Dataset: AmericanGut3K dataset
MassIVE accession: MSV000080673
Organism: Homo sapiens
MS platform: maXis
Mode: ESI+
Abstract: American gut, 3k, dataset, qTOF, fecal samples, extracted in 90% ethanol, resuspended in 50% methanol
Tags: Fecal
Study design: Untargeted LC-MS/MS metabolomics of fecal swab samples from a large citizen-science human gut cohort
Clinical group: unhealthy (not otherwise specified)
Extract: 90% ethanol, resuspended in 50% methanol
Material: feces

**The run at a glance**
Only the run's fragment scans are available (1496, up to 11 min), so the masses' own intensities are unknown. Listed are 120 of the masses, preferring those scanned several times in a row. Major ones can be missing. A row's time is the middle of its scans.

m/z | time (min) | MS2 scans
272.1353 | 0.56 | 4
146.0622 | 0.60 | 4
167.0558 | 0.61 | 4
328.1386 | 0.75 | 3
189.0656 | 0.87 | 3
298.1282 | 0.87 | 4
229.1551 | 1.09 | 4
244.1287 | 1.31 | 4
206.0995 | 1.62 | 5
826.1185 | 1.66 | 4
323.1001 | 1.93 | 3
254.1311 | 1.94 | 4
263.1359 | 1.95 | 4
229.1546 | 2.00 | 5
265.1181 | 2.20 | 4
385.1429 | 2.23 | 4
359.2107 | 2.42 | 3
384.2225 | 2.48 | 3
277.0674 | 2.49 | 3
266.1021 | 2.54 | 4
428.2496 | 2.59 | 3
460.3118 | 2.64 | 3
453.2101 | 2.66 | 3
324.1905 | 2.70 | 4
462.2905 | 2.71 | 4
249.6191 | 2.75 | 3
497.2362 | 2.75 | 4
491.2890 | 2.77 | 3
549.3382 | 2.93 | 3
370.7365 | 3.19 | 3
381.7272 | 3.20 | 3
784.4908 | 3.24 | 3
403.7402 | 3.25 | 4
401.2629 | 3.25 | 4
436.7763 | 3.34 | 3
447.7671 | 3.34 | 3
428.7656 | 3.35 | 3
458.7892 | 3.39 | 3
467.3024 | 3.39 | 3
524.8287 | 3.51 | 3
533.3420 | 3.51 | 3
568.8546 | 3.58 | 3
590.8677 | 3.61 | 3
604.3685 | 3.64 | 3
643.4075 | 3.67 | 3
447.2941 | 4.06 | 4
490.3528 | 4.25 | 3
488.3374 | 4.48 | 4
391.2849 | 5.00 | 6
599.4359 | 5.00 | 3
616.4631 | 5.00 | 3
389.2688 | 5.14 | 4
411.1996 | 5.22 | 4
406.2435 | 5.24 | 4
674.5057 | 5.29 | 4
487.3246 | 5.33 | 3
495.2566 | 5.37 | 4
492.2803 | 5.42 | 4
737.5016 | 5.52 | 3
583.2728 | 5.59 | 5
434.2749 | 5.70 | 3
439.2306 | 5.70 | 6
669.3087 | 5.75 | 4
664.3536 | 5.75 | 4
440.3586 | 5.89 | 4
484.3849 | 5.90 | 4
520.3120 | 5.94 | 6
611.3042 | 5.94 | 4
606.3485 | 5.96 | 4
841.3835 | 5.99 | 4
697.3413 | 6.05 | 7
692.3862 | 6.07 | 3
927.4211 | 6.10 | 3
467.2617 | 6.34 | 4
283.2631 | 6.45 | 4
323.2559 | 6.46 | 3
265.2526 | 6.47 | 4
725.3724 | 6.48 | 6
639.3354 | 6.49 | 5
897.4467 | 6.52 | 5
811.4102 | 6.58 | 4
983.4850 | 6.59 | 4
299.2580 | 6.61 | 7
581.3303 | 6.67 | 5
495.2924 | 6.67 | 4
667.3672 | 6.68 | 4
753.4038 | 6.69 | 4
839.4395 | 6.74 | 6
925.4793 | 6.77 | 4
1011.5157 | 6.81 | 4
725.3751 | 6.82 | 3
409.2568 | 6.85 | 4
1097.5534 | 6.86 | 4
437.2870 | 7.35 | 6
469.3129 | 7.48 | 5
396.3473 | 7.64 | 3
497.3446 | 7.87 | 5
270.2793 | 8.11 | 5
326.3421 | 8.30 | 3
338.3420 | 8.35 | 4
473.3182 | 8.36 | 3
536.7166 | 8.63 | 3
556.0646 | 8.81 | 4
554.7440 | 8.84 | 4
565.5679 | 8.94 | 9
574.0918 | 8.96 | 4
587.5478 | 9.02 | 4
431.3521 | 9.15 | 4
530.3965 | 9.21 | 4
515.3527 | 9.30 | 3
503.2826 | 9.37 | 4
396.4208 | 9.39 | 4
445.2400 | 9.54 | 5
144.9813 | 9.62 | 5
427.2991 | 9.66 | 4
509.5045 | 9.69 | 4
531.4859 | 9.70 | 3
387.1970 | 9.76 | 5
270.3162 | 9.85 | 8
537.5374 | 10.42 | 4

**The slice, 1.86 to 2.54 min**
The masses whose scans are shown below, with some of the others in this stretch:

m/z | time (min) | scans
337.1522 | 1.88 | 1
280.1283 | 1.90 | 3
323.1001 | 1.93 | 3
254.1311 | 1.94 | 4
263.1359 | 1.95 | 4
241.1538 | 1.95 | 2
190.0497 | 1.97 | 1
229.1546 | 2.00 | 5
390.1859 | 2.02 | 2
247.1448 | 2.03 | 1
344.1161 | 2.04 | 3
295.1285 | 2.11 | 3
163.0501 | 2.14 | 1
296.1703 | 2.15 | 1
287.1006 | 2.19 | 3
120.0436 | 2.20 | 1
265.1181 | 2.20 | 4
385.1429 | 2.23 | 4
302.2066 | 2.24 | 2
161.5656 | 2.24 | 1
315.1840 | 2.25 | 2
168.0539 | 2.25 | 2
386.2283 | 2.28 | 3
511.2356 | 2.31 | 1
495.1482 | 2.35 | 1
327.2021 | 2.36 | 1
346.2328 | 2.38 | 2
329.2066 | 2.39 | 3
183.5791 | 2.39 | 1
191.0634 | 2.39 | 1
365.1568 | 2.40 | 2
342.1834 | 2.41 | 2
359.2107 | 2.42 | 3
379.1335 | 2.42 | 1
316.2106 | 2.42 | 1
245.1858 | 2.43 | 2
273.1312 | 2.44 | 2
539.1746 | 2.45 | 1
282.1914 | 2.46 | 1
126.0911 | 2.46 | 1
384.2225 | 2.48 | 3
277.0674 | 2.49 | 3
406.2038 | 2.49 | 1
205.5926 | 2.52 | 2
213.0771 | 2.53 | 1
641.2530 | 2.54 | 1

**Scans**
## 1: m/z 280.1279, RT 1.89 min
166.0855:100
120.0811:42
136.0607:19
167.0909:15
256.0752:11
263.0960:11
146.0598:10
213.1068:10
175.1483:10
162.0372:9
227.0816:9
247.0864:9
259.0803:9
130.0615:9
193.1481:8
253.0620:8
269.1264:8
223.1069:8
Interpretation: By mass alone: 120.0811 C8H10N+. Possible markers: 120.0811 (phenylalanine immonium).

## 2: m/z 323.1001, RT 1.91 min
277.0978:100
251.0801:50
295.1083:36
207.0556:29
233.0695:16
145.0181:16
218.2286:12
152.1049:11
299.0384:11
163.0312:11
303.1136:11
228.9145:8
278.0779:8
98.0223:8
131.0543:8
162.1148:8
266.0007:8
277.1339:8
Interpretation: Tentative composition C18H15N2O4+. This scan alone may not settle the call. Confidence 0.73.
Assigned peaks: m/z 98.0223 C4H4NO2+; m/z 207.0556 C13H7N2O+; m/z 233.0695 C15H9N2O+ (C3H6O3 lost); m/z 251.0801 C15H11N2O2+ (C3H4O2 lost); m/z 277.0978 C17H13N2O2+ (CH2O2 lost); m/z 295.1083 C17H15N2O3+ (CO lost)

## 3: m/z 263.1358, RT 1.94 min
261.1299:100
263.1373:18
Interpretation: Tentative composition C12H20N2NaO3+. This ion alone may not settle the call.

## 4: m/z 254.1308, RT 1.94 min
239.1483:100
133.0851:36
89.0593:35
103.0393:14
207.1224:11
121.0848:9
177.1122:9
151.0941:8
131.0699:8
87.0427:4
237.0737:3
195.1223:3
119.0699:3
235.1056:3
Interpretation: Unassigned.

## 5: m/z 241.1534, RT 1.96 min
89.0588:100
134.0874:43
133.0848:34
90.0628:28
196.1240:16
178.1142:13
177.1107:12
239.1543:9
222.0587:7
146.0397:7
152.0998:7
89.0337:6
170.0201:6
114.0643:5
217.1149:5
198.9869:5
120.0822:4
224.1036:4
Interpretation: Tentative composition C12H21N2O3+. This scan alone may not settle the call. Confidence 0.56.
Assigned peaks: m/z 89.0337 C2H5N2O2+

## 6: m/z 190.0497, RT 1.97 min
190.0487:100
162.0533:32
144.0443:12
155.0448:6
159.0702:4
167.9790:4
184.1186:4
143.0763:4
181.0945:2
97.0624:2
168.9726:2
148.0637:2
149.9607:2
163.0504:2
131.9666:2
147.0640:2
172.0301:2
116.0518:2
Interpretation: Ion C10H8NO3+, likely [M+H]+ of C10H7NO3; structure open. Confidence 0.94.
Assigned peaks: m/z 144.0443 C9H6NO+ (CH2O2 lost); m/z 162.0533 C9H8NO2+ (CO lost); m/z 190.0487 C10H8NO3+ precursor
Candidates for C10H7NO3 [M+H]+, with the chance of each: 16% 8-hydroxy-2-quinolinecarboxylic acid, O=C(O)c1ccc2cccc(O)c2n1; 8% Kynurenic acid, O=C(O)c1cc(=O)c2ccccc2[nH]1; 76% other

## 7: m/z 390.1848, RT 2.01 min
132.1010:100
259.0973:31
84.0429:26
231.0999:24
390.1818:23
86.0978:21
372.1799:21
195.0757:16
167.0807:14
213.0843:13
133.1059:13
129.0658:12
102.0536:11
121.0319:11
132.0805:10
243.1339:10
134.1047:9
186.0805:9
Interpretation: By mass alone: 132.0805 C9H10N+, 102.0536 C4H8NO2+.

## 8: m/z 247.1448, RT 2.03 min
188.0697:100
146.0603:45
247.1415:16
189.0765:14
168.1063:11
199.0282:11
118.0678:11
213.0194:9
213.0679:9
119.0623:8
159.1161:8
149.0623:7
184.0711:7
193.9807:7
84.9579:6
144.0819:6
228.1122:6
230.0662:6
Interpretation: Composition C14H19N2O2+; not identified further. This scan alone may not settle the call. Confidence 0.95.
Assigned peaks: m/z 146.0603 C9H8NO+; m/z 159.1161 C12H15+ (C2H4N2O2 lost); m/z 188.0697 C11H10NO2+ (C3H9N lost); m/z 189.0765 C11H11NO2+•; m/z 247.1415 C14H19N2O2+ precursor

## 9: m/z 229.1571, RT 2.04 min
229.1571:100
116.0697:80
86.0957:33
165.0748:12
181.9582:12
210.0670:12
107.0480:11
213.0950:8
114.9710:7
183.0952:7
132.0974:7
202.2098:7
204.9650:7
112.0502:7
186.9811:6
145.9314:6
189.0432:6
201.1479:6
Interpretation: Unassigned.

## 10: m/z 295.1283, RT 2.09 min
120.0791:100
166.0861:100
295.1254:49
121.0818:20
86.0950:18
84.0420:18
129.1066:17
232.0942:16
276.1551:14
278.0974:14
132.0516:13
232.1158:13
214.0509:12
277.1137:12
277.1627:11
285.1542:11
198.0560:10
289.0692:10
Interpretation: Composition C14H19N2O5+; not identified further. This scan alone may not settle the call.

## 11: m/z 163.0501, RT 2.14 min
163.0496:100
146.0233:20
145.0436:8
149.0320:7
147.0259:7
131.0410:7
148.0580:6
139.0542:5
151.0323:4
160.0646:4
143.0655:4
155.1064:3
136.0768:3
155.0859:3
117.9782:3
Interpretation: [M+H]+ of C8H6N2O2; a weak lead is Benzoyleneurea, Oc1nc(O)c2ccccc2n1 or something close to it.

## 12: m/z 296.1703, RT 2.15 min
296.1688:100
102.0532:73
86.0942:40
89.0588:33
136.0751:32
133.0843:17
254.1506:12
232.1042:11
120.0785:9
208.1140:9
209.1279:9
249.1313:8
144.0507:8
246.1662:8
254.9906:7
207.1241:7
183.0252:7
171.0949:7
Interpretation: Tentative composition C12H26NO7+. The call may need more than this one scan.

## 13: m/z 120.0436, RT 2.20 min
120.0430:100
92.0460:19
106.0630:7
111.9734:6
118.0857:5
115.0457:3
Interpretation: Tentative composition C7H6NO+. This scan alone may not settle the call.

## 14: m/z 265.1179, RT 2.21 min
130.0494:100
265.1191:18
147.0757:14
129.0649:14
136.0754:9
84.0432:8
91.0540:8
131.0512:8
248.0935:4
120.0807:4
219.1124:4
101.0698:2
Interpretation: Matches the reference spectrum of Phenylacetylglutamine. Formula C13H16N2O4, ion [M+H]+, structure NC(=O)CCC(NC(=O)Cc1ccccc1)C(=O)O.
Assigned peaks: m/z 84.0432 C4H6NO+; m/z 91.0540 C7H7+ benzyl/tropylium; m/z 101.0698 C4H9N2O+; m/z 129.0649 C5H9N2O2+; m/z 130.0494 C5H8NO3+; m/z 136.0754 C8H10NO+; m/z 147.0757 C5H11N2O3+; m/z 219.1124 C12H15N2O2+ (CH2O2 lost); m/z 265.1191 C13H17N2O4+ precursor

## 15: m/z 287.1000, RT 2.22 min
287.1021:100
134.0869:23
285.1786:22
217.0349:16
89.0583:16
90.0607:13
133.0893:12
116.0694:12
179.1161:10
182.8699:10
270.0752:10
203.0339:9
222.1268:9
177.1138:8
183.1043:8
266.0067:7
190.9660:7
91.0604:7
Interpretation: Elutes with scan 14, and the two masses fit one molecule, C13H16N2O4, as [M+H]+ there and [M+Na]+ here. Going by this scan only: By mass alone: 116.0694 C5H10NO2+, 89.0583 C4H9O2+. Possible markers: 89.0583 (polyethylene glycol unit).

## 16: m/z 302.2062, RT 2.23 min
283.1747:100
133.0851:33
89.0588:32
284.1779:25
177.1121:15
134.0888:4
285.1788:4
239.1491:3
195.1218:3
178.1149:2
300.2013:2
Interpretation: Reads as magnesium adduct ion (MgC16H31O2Na+). Confidence 0.53.

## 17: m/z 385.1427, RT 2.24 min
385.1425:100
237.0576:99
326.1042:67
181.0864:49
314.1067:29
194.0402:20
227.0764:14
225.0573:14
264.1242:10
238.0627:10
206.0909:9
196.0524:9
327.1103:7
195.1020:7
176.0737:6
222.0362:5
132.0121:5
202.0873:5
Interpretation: Tentative composition C17H25N2O6S+. Confidence 0.72.
Assigned peaks: m/z 176.0737 C7H14NO2S+; m/z 181.0864 C10H13O3+; m/z 195.1020 C11H15O3+; m/z 222.0362 C14H8NS+; m/z 225.0573 C11H13O3S+; m/z 227.0764 C14H13NS+•; m/z 237.0576 C12H13O3S+; m/z 264.1242 C11H22NO4S+; m/z 314.1067 C17H18N2O2S+•; m/z 326.1042 C15H20NO5S+ (C2H5NO lost); m/z 385.1425 C17H25N2O6S+ precursor

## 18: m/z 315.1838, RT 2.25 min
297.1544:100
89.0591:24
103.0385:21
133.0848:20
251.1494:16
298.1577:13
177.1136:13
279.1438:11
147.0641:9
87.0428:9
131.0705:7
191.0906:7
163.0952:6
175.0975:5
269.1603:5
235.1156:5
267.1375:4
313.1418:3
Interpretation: Reads as magnesium adduct ion (MgC15H31O3S+). Confidence 0.50.

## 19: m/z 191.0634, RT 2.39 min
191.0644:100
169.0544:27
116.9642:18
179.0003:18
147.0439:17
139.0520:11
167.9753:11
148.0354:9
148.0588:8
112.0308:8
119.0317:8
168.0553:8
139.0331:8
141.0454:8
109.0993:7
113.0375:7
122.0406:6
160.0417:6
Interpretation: By mass alone: 113.0375 C9H5+.

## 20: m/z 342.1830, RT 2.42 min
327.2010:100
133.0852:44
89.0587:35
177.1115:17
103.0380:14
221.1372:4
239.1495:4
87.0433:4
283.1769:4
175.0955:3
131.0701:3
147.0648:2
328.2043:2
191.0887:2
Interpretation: Reads as magnesium adduct ion (MgC18H28N3S+). Confidence 0.64.

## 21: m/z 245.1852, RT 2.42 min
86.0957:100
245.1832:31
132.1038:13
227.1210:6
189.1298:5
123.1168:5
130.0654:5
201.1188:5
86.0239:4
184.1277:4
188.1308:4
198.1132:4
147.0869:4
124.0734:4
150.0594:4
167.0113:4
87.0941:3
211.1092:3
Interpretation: Ion C12H25N2O3+, likely [M+H]+ of C12H24N2O3; structure open. Confidence 0.76.
Assigned peaks: m/z 86.0239 C3H4NO2+; m/z 86.0957 C5H12N+; m/z 123.1168 C9H15+; m/z 130.0654 C9H8N+; m/z 245.1832 C12H25N2O3+ precursor
Candidates for C12H24N2O3 [M+H]+, with the chance of each: 29% Leucylleucine, CC(C)CC(N)C(=O)NC(CC(C)C)C(=O)O; 5% H-Leu-Ile-OH, CCC(C)C(NC(=O)C(N)CC(C)C)C(=O)O; 66% other

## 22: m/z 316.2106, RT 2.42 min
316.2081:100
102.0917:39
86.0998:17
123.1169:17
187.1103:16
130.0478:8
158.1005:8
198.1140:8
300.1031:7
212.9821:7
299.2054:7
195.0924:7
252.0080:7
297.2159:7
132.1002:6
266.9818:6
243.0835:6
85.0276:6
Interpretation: By mass alone: 123.1169 C9H15+, 102.0917 C5H12NO+, 85.0276 C4H5O2+.

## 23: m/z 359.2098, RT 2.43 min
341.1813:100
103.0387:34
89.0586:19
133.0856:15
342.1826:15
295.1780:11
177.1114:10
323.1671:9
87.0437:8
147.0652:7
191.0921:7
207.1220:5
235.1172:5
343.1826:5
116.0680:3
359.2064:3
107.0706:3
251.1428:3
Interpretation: Reads as magnesium adduct ion (MgC17H35O4S+). Confidence 0.81.

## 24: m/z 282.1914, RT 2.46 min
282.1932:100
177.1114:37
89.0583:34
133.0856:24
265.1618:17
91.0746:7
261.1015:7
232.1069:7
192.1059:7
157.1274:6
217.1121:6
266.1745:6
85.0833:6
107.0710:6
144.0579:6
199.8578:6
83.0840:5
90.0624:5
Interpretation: Tentative formulas, best first: C12H28NO6+ 0.60. The first would be C12H24O6 as [M+NH4]+. Under C12H28NO6+: fragments: 265.1618 C12H25O6+, 177.1114 C8H17O4+, 133.0856 C6H13O3+, 91.0746 C4H11O2+, 89.0583 C4H9O2+.

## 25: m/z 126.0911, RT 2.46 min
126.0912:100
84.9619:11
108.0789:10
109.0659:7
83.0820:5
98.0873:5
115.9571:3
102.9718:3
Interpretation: Composition C7H12NO+; not identified further.

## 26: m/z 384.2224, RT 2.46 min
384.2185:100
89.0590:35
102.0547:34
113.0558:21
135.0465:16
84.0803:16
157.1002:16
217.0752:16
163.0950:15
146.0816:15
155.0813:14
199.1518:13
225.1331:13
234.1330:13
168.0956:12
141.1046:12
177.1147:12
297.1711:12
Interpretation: Tentative composition C16H34NO9+. This ion alone may not settle the call.

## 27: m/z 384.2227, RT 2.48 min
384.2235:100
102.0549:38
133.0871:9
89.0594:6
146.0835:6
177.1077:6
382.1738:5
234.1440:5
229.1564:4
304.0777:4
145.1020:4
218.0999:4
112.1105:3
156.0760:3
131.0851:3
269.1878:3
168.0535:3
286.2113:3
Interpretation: Tentative composition C16H34NO9+. This ion alone may not settle the call. Confidence 0.53.
Assigned peaks: m/z 89.0594 C4H9O2+; m/z 131.0851 C10H11+; m/z 384.2235 C16H34NO9+ precursor

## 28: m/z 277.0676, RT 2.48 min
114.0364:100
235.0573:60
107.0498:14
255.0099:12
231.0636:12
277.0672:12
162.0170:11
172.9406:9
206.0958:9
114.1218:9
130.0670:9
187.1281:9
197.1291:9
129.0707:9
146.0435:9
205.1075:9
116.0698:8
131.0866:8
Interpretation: Neutral losses: C2H2O to 235.0573. By mass alone: 116.0698 C5H10NO2+.

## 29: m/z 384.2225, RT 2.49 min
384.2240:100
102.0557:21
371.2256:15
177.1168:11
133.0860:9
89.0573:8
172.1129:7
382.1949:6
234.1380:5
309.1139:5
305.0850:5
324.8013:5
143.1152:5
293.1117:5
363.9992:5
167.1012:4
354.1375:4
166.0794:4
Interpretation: Tentative composition C16H34NO9+. The call may need more than this one scan.

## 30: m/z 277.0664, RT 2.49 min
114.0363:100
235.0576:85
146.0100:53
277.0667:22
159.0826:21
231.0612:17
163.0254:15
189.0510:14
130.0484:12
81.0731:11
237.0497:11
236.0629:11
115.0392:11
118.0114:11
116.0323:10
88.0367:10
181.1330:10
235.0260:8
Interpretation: Neutral losses: CH2O2 to 231.0612.

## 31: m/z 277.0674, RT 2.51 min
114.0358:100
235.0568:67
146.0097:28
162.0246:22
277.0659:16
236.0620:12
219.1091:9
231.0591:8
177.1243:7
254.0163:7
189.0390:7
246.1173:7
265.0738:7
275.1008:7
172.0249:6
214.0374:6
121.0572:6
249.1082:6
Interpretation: Tentative composition C10H17N2O3S2+. Confidence 0.57.
Assigned peaks: m/z 114.0358 C5H8NS+; m/z 146.0097 C5H8NS2+; m/z 162.0246 C8H6N2S+•; m/z 172.0249 C7H10NS2+; m/z 189.0390 C8H13OS2+ (C2H4N2O2 lost); m/z 235.0568 C8H15N2O2S2+ (C2H2O lost); m/z 277.0659 C10H17N2O3S2+ precursor

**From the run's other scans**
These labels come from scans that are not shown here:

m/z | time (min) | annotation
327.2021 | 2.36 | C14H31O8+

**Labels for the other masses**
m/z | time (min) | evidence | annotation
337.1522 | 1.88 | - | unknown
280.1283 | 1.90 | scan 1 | unknown
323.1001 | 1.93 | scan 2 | tentatively C18H15N2O4+
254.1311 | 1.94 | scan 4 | unknown
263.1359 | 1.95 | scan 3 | tentatively C12H20N2NaO3+
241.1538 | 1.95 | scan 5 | tentatively C12H21N2O3+
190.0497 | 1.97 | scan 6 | probably C10H7NO3 [M+H]+
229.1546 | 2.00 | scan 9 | unknown
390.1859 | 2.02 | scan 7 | unknown
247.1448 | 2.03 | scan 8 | probably C14H19N2O2+
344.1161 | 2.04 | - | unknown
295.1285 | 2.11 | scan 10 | probably C14H19N2O5+
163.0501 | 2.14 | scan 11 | tentatively Benzoyleneurea or an isomer, C8H6N2O2 [M+H]+
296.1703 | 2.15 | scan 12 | tentatively C12H26NO7+
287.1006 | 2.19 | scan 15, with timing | probably [M+Na]+ of the molecule that gives 265.1181 (putatively Phenylacetylglutamine)
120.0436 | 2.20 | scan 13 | tentatively C7H6NO+
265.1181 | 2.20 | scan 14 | putatively Phenylacetylglutamine, C13H16N2O4 [M+H]+
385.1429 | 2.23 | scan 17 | tentatively C17H25N2O6S+
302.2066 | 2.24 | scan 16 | probably a magnesium adduct ion
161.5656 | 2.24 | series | likely a PEG-type polymer or detergent, in a series with steps of C2H4O
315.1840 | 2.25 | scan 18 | probably a magnesium adduct ion
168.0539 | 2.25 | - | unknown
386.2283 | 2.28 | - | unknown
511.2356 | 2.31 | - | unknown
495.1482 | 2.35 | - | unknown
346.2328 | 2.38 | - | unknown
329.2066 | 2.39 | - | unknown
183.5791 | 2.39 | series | likely a PEG-type polymer or detergent, in a series with steps of C2H4O
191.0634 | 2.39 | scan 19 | unknown
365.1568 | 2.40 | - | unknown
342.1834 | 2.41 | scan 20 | probably a magnesium adduct ion
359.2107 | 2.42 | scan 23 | probably a magnesium adduct ion
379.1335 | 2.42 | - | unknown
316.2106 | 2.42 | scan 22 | unknown
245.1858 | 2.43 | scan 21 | probably C12H24N2O3 [M+H]+
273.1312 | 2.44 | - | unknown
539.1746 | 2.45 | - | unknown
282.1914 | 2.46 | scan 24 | unknown
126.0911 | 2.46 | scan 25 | probably C7H12NO+
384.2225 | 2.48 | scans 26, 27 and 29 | tentatively C16H34NO9+
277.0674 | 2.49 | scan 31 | tentatively C10H17N2O3S2+
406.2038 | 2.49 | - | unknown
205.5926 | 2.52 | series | likely a PEG-type polymer or detergent, in a series with steps of C2H4O
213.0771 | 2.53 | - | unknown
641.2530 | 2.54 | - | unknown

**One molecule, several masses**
- At 2.20 min, 2 masses probably come from one molecule, putatively Phenylacetylglutamine (C13H16N2O4): 265.1181 [M+H]+ and 287.1006 [M+Na]+.